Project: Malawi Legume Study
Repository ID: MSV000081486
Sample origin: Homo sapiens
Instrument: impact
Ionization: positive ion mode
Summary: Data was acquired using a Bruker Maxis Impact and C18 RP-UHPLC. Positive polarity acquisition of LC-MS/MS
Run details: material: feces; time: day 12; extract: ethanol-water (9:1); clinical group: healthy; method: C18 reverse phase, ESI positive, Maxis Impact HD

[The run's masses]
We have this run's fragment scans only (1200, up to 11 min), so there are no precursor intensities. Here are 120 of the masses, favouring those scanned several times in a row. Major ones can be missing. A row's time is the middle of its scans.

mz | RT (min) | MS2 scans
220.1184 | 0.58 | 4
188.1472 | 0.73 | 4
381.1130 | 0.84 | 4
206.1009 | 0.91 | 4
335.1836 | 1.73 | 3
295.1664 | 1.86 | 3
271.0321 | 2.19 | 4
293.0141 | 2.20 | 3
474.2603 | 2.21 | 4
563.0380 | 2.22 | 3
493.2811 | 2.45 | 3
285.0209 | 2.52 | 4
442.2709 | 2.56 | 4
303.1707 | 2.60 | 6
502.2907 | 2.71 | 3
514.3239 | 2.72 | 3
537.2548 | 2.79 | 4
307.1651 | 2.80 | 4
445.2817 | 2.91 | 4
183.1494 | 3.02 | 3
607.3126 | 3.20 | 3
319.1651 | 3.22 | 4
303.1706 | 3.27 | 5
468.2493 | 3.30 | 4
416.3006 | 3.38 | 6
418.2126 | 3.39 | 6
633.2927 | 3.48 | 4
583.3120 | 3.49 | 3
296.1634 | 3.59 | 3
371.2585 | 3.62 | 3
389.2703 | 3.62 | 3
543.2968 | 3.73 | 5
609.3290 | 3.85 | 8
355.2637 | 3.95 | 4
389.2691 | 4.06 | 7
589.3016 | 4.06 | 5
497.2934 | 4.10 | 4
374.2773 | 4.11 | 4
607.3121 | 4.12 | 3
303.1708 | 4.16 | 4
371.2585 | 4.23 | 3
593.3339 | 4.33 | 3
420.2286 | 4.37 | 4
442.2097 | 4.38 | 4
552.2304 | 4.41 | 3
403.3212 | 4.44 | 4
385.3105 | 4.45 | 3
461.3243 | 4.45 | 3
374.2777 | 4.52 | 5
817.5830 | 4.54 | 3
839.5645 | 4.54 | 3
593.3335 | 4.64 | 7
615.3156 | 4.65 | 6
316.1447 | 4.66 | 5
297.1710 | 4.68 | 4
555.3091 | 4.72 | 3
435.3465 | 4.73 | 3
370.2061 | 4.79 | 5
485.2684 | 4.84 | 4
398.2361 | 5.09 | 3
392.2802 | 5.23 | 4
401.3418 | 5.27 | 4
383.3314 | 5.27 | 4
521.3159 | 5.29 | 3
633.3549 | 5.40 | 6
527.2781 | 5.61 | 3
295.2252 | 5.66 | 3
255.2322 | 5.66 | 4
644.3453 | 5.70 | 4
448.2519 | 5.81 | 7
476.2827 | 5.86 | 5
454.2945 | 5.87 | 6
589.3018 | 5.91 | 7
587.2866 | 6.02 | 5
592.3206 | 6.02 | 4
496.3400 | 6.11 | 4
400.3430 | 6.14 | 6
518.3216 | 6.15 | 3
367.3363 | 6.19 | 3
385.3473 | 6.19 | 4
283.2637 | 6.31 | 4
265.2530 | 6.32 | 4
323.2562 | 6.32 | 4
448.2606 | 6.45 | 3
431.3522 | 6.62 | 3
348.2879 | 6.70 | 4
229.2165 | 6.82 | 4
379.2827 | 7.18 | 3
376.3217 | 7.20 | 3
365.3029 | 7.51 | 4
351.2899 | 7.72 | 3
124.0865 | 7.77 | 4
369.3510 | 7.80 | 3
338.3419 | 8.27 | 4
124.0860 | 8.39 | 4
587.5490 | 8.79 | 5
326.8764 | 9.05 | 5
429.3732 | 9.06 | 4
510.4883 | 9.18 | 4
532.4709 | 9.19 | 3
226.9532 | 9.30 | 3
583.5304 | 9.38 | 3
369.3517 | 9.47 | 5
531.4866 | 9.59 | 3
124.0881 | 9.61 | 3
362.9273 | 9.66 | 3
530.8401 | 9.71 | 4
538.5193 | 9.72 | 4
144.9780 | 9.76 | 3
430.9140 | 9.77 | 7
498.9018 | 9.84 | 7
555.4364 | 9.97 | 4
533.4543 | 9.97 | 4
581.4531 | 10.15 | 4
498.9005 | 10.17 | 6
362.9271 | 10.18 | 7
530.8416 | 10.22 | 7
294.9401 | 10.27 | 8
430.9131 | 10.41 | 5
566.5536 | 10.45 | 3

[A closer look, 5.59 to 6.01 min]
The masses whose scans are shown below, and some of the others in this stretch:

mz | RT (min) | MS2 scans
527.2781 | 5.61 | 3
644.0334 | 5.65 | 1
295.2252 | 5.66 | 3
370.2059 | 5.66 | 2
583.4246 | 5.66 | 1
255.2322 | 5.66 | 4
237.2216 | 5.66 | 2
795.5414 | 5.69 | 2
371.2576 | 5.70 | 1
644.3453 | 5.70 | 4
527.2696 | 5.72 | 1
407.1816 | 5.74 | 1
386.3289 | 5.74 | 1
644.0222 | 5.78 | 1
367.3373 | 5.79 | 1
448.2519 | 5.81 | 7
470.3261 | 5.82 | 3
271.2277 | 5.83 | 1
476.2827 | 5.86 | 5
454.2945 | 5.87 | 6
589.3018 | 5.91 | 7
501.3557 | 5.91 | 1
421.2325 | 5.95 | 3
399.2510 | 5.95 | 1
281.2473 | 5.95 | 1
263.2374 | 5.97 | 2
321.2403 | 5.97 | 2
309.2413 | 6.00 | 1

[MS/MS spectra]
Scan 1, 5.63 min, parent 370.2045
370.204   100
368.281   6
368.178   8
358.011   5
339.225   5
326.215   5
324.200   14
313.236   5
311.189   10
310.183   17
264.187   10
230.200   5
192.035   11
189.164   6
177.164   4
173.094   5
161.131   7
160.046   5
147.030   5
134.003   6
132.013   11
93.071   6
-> Neutral losses: CO2 to 326.215, CH2O2 to 324.200, C2H4O2 to 310.183. Low-mass fragments fit 93.071 C7H9+.

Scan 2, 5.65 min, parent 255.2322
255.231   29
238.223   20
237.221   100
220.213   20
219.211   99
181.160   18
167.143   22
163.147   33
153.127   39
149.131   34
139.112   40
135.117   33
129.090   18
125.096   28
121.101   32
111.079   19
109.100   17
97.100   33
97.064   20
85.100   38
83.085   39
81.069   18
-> The ion is C16H31O2+.
Assigned peaks: m/z 255.231 C16H31O2+ (precursor); m/z 237.221 C16H29O+ (loss of H2O); m/z 219.211 C16H27+ (loss of 2 H2O); m/z 181.160 C12H21O+ (loss of C4H10O); m/z 167.143 C11H19O+ (loss of C5H12O); m/z 153.127 C10H17O+; m/z 139.112 C9H15O+; m/z 135.117 C10H15+; m/z 129.090 C7H13O2+; m/z 125.096 C8H13O+; m/z 121.101 C9H13+; m/z 109.100 C8H13+; m/z 97.100 C7H13+; m/z 97.064 C6H9O+; m/z 83.085 C6H11+; m/z 81.069 C6H9+

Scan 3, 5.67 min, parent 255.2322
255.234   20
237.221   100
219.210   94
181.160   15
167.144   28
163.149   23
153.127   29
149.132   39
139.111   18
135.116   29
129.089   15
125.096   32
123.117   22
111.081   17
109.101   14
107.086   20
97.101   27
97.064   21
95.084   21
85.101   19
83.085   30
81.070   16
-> The ion is C16H31O2+.
Assigned peaks: m/z 255.234 C16H31O2+ (precursor); m/z 237.221 C16H29O+ (loss of H2O); m/z 219.210 C16H27+ (loss of 2 H2O); m/z 181.160 C12H21O+ (loss of C4H10O); m/z 167.144 C11H19O+ (loss of C5H12O); m/z 153.127 C10H17O+; m/z 139.111 C9H15O+; m/z 135.116 C10H15+; m/z 125.096 C8H13O+; m/z 123.117 C9H15+; m/z 111.081 C7H11O+; m/z 109.101 C8H13+; m/z 107.086 C8H11+; m/z 97.101 C7H13+; m/z 97.064 C6H9O+; m/z 85.101 C6H13+; m/z 83.085 C6H11+; m/z 81.070 C6H9+

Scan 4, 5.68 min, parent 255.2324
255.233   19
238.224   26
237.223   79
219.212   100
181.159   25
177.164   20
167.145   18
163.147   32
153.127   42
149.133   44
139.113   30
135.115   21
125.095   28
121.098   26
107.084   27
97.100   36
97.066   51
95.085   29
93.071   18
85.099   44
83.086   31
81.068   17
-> The ion is C16H31O2+.
Assigned peaks: m/z 255.233 C16H31O2+ (precursor); m/z 237.223 C16H29O+ (loss of H2O); m/z 219.212 C16H27+ (loss of 2 H2O); m/z 181.159 C12H21O+ (loss of C4H10O); m/z 177.164 C13H21+; m/z 153.127 C10H17O+; m/z 139.113 C9H15O+; m/z 125.095 C8H13O+; m/z 107.084 C8H11+; m/z 97.100 C7H13+; m/z 97.066 C6H9O+; m/z 95.085 C7H11+; m/z 93.071 C7H9+; m/z 83.086 C6H11+

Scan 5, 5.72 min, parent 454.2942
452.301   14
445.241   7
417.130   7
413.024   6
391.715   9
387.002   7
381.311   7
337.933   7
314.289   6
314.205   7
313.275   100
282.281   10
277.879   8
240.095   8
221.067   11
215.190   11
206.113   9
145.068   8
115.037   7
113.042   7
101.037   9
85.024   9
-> Level 3: LPE 16:0 | C21H44NO7P | [M+H]+.
Assigned peaks: m/z 313.275 C19H37O3+; m/z 282.281 C18H36NO+

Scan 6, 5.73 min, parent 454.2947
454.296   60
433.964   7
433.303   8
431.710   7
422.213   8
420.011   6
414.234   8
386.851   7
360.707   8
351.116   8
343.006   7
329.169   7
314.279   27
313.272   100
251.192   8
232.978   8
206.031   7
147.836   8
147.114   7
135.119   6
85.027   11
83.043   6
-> Fragments are those of a lysophosphatidylethanolamine. Mass fits LPE 16:0, C21H44NO7P, as [M+H]+. Branching and the place of the chain on the backbone are not determined.
Assigned peaks: m/z 454.296 C21H45NO7P+ (precursor); m/z 313.272 C19H37O3+; m/z 85.027 C4H5O2+

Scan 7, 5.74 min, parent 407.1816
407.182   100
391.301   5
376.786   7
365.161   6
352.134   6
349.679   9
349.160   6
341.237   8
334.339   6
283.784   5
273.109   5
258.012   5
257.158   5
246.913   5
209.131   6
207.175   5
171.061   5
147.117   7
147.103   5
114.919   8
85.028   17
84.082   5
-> Low-mass fragments fit 147.117 C11H15+, 85.028 C4H5O2+.

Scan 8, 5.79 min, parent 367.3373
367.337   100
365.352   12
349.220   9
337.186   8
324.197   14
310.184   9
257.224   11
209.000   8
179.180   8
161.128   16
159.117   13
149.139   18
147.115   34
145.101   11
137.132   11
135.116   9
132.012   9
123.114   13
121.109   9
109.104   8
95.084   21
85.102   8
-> Low-mass fragments fit 159.117 C12H15+, 149.139 C5H17N4O+, 145.101 C11H13+, 85.102 C6H13+.

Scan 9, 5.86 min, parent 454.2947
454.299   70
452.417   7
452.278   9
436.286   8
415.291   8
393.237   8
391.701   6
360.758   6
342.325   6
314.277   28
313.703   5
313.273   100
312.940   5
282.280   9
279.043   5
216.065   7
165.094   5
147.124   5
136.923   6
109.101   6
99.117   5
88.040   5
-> Lipid: LPE 16:0 (C21H44NO7P, [M+H]+). Branching and the place of the chain on the backbone are not determined.
Assigned peaks: m/z 436.286 C21H43NO6P+ (loss of H2O); m/z 393.237 C19H38O6P+ (loss of C2H7NO); m/z 313.273 C19H37O3+; m/z 282.280 C18H36NO+; m/z 109.101 C8H13+; m/z 99.117 C7H15+; m/z 88.040 C3H6NO2+

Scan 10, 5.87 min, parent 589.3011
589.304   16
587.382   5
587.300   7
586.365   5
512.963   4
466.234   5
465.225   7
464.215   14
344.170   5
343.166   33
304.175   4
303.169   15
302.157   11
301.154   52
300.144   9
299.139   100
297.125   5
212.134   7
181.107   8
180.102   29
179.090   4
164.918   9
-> C33H41N4O6+; most likely C33H40N4O6 as [M+H]+. No structure assigned. Class: Tetrapyrroles and derivatives.
Assigned peaks: m/z 589.304 C33H41N4O6+ (precursor); m/z 466.234 C26H32N3O5+; m/z 465.225 C28H33O6+; m/z 464.215 C26H30N3O5+; m/z 343.166 C19H23N2O4+; m/z 303.169 C17H23N2O3+; m/z 301.154 C17H21N2O3+; m/z 299.139 C17H19N2O3+; m/z 297.125 C17H17N2O3+; m/z 180.102 C10H14NO2+
Candidates for C33H40N4O6 [M+H]+, with the chance of each: C=CC1=C(C)C(Cc2[nH]c(Cc3[nH]c(CC4NC(=O)C(C)=C4C=C)c(C)c3CCC(=O)O)c(CCC(=O)O)c2C)NC1=O (0.21); other (0.79)

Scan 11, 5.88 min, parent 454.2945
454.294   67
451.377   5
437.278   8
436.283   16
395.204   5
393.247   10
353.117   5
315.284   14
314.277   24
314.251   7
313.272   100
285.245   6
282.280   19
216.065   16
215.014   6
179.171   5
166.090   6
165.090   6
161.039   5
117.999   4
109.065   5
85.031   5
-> Lipid: LPE 16:0 (C21H44NO7P, [M+H]+). Branching and the place of the chain on the backbone are not determined.
Assigned peaks: m/z 454.294 C21H45NO7P+ (precursor); m/z 436.283 C21H43NO6P+ (loss of H2O); m/z 313.272 C19H37O3+; m/z 282.280 C18H36NO+; m/z 165.090 C10H13O2+; m/z 109.065 C7H9O+

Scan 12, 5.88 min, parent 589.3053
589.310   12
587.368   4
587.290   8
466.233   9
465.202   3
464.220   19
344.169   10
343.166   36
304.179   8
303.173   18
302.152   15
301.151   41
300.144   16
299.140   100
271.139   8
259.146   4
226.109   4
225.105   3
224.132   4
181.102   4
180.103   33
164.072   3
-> C33H41N4O6+; most likely C33H40N4O6 as [M+H]+. No structure assigned. Class: Tetrapyrroles and derivatives. A better scan would help confirm this.
Assigned peaks: m/z 466.233 C26H32N3O5+; m/z 343.166 C19H23N2O4+; m/z 303.173 C22H23O+; m/z 301.151 C12H21N4O5+; m/z 299.140 C17H19N2O3+; m/z 271.139 C11H19N4O4+; m/z 259.146 C15H19N2O2+; m/z 181.102 C14H13+; m/z 180.103 C10H14NO2+
Candidates for C33H40N4O6 [M+H]+, with the chance of each: C=CC1=C(C)C(Cc2[nH]c(Cc3[nH]c(CC4NC(=O)C(C)=C4C=C)c(C)c3CCC(=O)O)c(CCC(=O)O)c2C)NC1=O (0.19); other (0.81)

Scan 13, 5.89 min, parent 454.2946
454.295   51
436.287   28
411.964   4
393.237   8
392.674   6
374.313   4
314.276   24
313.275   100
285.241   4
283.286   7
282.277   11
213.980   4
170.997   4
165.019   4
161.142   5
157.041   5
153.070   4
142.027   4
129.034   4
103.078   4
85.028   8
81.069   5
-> lysophosphatidylethanolamine; LPE 16:0; C21H44NO7P; [M+H]+.
Assigned peaks: m/z 454.295 C21H45NO7P+ (precursor); m/z 313.275 C19H37O3+; m/z 285.241 C17H33O3+; m/z 165.019 C8H5O4+; m/z 153.070 C12H9+; m/z 142.027 C2H9NO4P+; m/z 129.034 C9H5O+; m/z 85.028 C4H5O2+; m/z 81.069 C6H9+

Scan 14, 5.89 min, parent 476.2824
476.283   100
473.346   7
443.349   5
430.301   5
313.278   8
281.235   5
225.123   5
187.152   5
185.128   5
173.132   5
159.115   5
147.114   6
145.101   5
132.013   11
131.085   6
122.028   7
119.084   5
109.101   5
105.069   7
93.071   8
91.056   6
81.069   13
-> Low-mass fragments fit 145.101 C11H13+, 131.085 C10H11+, 93.071 C7H9+.

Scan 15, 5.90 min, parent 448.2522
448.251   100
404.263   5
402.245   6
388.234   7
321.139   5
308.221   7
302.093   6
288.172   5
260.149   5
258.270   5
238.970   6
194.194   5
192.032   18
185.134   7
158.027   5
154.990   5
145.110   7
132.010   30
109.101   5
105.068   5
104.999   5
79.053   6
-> Tentative composition C25H38NO4S+.
Assigned peaks: m/z 448.251 C25H38NO4S+ (precursor); m/z 404.263 C24H38NO2S+ (loss of CO2); m/z 402.245 C24H36NO2S+ (loss of CH2O2); m/z 388.234 C23H34NO2S+ (loss of C2H4O2); m/z 308.221 C18H30NO3+; m/z 192.032 C6H10NO4S+; m/z 158.027 C6H8NO2S+; m/z 132.010 C4H6NO2S+; m/z 109.101 C8H13+

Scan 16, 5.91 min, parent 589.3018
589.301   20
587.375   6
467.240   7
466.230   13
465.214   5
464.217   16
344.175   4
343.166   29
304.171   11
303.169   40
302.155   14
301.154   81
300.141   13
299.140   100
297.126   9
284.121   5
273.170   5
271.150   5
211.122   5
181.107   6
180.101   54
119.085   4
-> C33H41N4O6+; most likely C33H40N4O6 as [M+H]+. No structure assigned. Class: Tetrapyrroles and derivatives.
Assigned peaks: m/z 589.301 C33H41N4O6+ (precursor); m/z 467.240 C28H35O6+; m/z 466.230 C26H32N3O5+; m/z 464.217 C26H30N3O5+; m/z 343.166 C19H23N2O4+; m/z 303.169 C17H23N2O3+; m/z 301.154 C17H21N2O3+; m/z 299.140 C17H19N2O3+; m/z 271.150 C21H19+; m/z 211.122 C14H15N2+; m/z 180.101 C10H14NO2+; m/z 119.085 C9H11+

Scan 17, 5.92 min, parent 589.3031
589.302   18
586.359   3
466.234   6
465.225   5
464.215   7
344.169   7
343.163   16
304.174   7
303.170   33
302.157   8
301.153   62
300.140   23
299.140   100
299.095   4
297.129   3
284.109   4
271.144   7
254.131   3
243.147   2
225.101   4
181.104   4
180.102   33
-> C33H41N4O6+; most likely C33H40N4O6 as [M+H]+. No structure assigned. Class: Tetrapyrroles and derivatives.
Assigned peaks: m/z 589.302 C33H41N4O6+ (precursor); m/z 466.234 C26H32N3O5+; m/z 465.225 C28H33O6+; m/z 464.215 C26H30N3O5+; m/z 303.170 C17H23N2O3+; m/z 299.140 C17H19N2O3+; m/z 271.144 C16H19N2O2+; m/z 180.102 C10H14NO2+

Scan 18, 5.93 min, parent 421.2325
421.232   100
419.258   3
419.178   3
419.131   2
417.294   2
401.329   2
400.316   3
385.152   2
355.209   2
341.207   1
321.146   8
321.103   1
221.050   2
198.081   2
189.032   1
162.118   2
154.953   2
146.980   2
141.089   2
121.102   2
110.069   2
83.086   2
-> Low-mass fragments fit 121.102 C9H13+, 83.086 C6H11+.

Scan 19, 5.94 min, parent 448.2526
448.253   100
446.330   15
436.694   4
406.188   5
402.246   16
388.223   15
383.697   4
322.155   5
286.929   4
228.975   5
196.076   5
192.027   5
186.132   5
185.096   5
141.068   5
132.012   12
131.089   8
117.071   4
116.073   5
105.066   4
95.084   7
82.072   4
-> Neutral losses: CH2O2 to 402.246. Low-mass fragments fit 117.071 C9H9+, 105.066 C3H9N2O2+.

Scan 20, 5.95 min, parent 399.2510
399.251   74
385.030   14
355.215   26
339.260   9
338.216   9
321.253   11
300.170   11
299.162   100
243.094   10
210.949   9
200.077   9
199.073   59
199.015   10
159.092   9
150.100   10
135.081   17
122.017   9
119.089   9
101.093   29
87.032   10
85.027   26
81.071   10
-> Tentatively Tri(butoxyethyl)phosphate, CCCCOCCOP(=O)(OCCOCCCC)OCCOCCCC or a related isomer (C18H39O7P, [M+H]+). Class: Organic phosphoric acids and derivatives.
Assigned peaks: m/z 399.251 C18H40O7P+ (precursor); m/z 299.162 C12H28O6P+; m/z 199.073 C6H16O5P+; m/z 135.081 C9H11O+; m/z 85.027 C4H5O2+; m/z 81.071 C6H9+
Candidates for C18H39O7P [M+H]+, with the chance of each: Tri(butoxyethyl)phosphate, CCCCOCCOP(=O)(OCCOCCCC)OCCOCCCC (0.67); tris[1-(2-methylpropoxy)ethyl] phosphate, CC(C)COC(C)OP(=O)(OC(C)OCC(C)C)OC(C)OCC(C)C (0.05); other (0.28)

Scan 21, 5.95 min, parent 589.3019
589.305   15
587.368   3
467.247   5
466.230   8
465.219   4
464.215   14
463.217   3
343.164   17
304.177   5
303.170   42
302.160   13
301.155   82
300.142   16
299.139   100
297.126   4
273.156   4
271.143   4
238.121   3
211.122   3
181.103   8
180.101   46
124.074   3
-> Tentatively C=CC1=C(C)C(Cc2[nH]c(Cc3[nH]c(C=C4NC(=O)C(C)=C4CC)c(C)c3CCC(=O)O)c(CCC(=O)O)c2C)NC1=O or a related isomer (C33H40N4O6, [M+H]+). Class: Tetrapyrroles and derivatives.
Assigned peaks: m/z 589.305 C33H41N4O6+ (precursor); m/z 466.230 C26H32N3O5+; m/z 464.215 C26H30N3O5+; m/z 304.177 C14H26NO6+; m/z 303.170 C17H23N2O3+; m/z 301.155 C17H21N2O3+; m/z 299.139 C17H19N2O3+; m/z 271.143 C16H19N2O2+; m/z 180.101 C10H14NO2+

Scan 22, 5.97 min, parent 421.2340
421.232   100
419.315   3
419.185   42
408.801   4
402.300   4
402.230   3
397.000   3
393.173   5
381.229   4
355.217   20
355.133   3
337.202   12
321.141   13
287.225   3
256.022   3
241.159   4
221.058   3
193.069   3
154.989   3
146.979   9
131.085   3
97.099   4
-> Comes out with scan 20, and together they fit one molecule, C18H39O7P, as [M+H]+ there and [M+Na]+ here. The ion is then C18H39NaO7P+.

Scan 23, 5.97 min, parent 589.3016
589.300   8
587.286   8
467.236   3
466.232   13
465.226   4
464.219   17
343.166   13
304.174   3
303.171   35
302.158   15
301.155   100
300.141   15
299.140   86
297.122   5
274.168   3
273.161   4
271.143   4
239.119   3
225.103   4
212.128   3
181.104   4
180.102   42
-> C33H41N4O6+; most likely C33H40N4O6 as [M+H]+. No structure assigned. Class: Tetrapyrroles and derivatives.
Assigned peaks: m/z 589.300 C33H41N4O6+ (precursor); m/z 466.232 C26H32N3O5+; m/z 343.166 C19H23N2O4+; m/z 303.171 C17H23N2O3+; m/z 301.155 C17H21N2O3+; m/z 299.140 C17H19N2O3+; m/z 297.122 C17H17N2O3+; m/z 180.102 C10H14NO2+

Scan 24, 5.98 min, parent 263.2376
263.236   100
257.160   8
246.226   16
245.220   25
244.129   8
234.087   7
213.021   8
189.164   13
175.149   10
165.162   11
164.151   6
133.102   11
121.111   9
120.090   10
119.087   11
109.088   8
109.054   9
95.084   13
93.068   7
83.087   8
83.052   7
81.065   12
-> Tentative composition C18H31O+.

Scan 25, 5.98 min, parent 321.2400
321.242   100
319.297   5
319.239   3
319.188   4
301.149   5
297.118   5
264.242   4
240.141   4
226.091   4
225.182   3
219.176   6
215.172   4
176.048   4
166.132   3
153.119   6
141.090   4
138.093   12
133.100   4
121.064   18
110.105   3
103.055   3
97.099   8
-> Tentative composition C20H33O3+. A better scan would help confirm this.

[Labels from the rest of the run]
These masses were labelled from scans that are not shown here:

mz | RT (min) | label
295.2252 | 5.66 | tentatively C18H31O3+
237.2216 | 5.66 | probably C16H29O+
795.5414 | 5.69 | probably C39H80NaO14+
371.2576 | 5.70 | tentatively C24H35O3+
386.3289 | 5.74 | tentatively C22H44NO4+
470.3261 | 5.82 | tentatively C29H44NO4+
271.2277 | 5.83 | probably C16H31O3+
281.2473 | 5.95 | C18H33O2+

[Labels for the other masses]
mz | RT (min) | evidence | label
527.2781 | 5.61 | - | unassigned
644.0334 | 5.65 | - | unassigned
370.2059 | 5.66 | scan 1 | unassigned
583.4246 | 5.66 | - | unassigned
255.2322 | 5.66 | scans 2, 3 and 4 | C16H31O2+
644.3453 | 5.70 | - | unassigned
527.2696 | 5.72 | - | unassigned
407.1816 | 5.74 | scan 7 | unassigned
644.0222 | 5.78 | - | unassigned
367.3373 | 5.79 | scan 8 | unassigned
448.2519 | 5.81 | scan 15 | tentatively C25H38NO4S+
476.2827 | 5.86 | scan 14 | unassigned
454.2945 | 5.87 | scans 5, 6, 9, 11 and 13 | LPE 16:0, C21H44NO7P [M+H]+
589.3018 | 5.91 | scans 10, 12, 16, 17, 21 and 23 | tentatively C=CC1=C(C)C(Cc2[nH]c(Cc3[nH]c(C=C4NC(=O)C(C)=C4CC)c(C)c3CCC(=O)O)c(CCC(=O)O)c2C)NC1=O or an isomer, C33H40N4O6 [M+H]+
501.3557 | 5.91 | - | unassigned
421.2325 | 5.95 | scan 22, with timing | probably [M+Na]+ of the molecule that gives 399.2510 (tentatively Tri(butoxyethyl)phosphate or an isomer), usually a lab contaminant
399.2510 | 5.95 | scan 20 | tentatively Tri(butoxyethyl)phosphate or an isomer, C18H39O7P [M+H]+, usually a lab contaminant
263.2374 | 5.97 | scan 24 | tentatively C18H31O+
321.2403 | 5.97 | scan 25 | tentatively C20H33O3+
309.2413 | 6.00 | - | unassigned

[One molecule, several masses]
- At 5.95 min, 2 masses probably come from one molecule, tentatively Tri(butoxyethyl)phosphate or an isomer (C18H39O7P), usually a lab contaminant: 399.2510 [M+H]+ and 421.2325 [M+Na]+.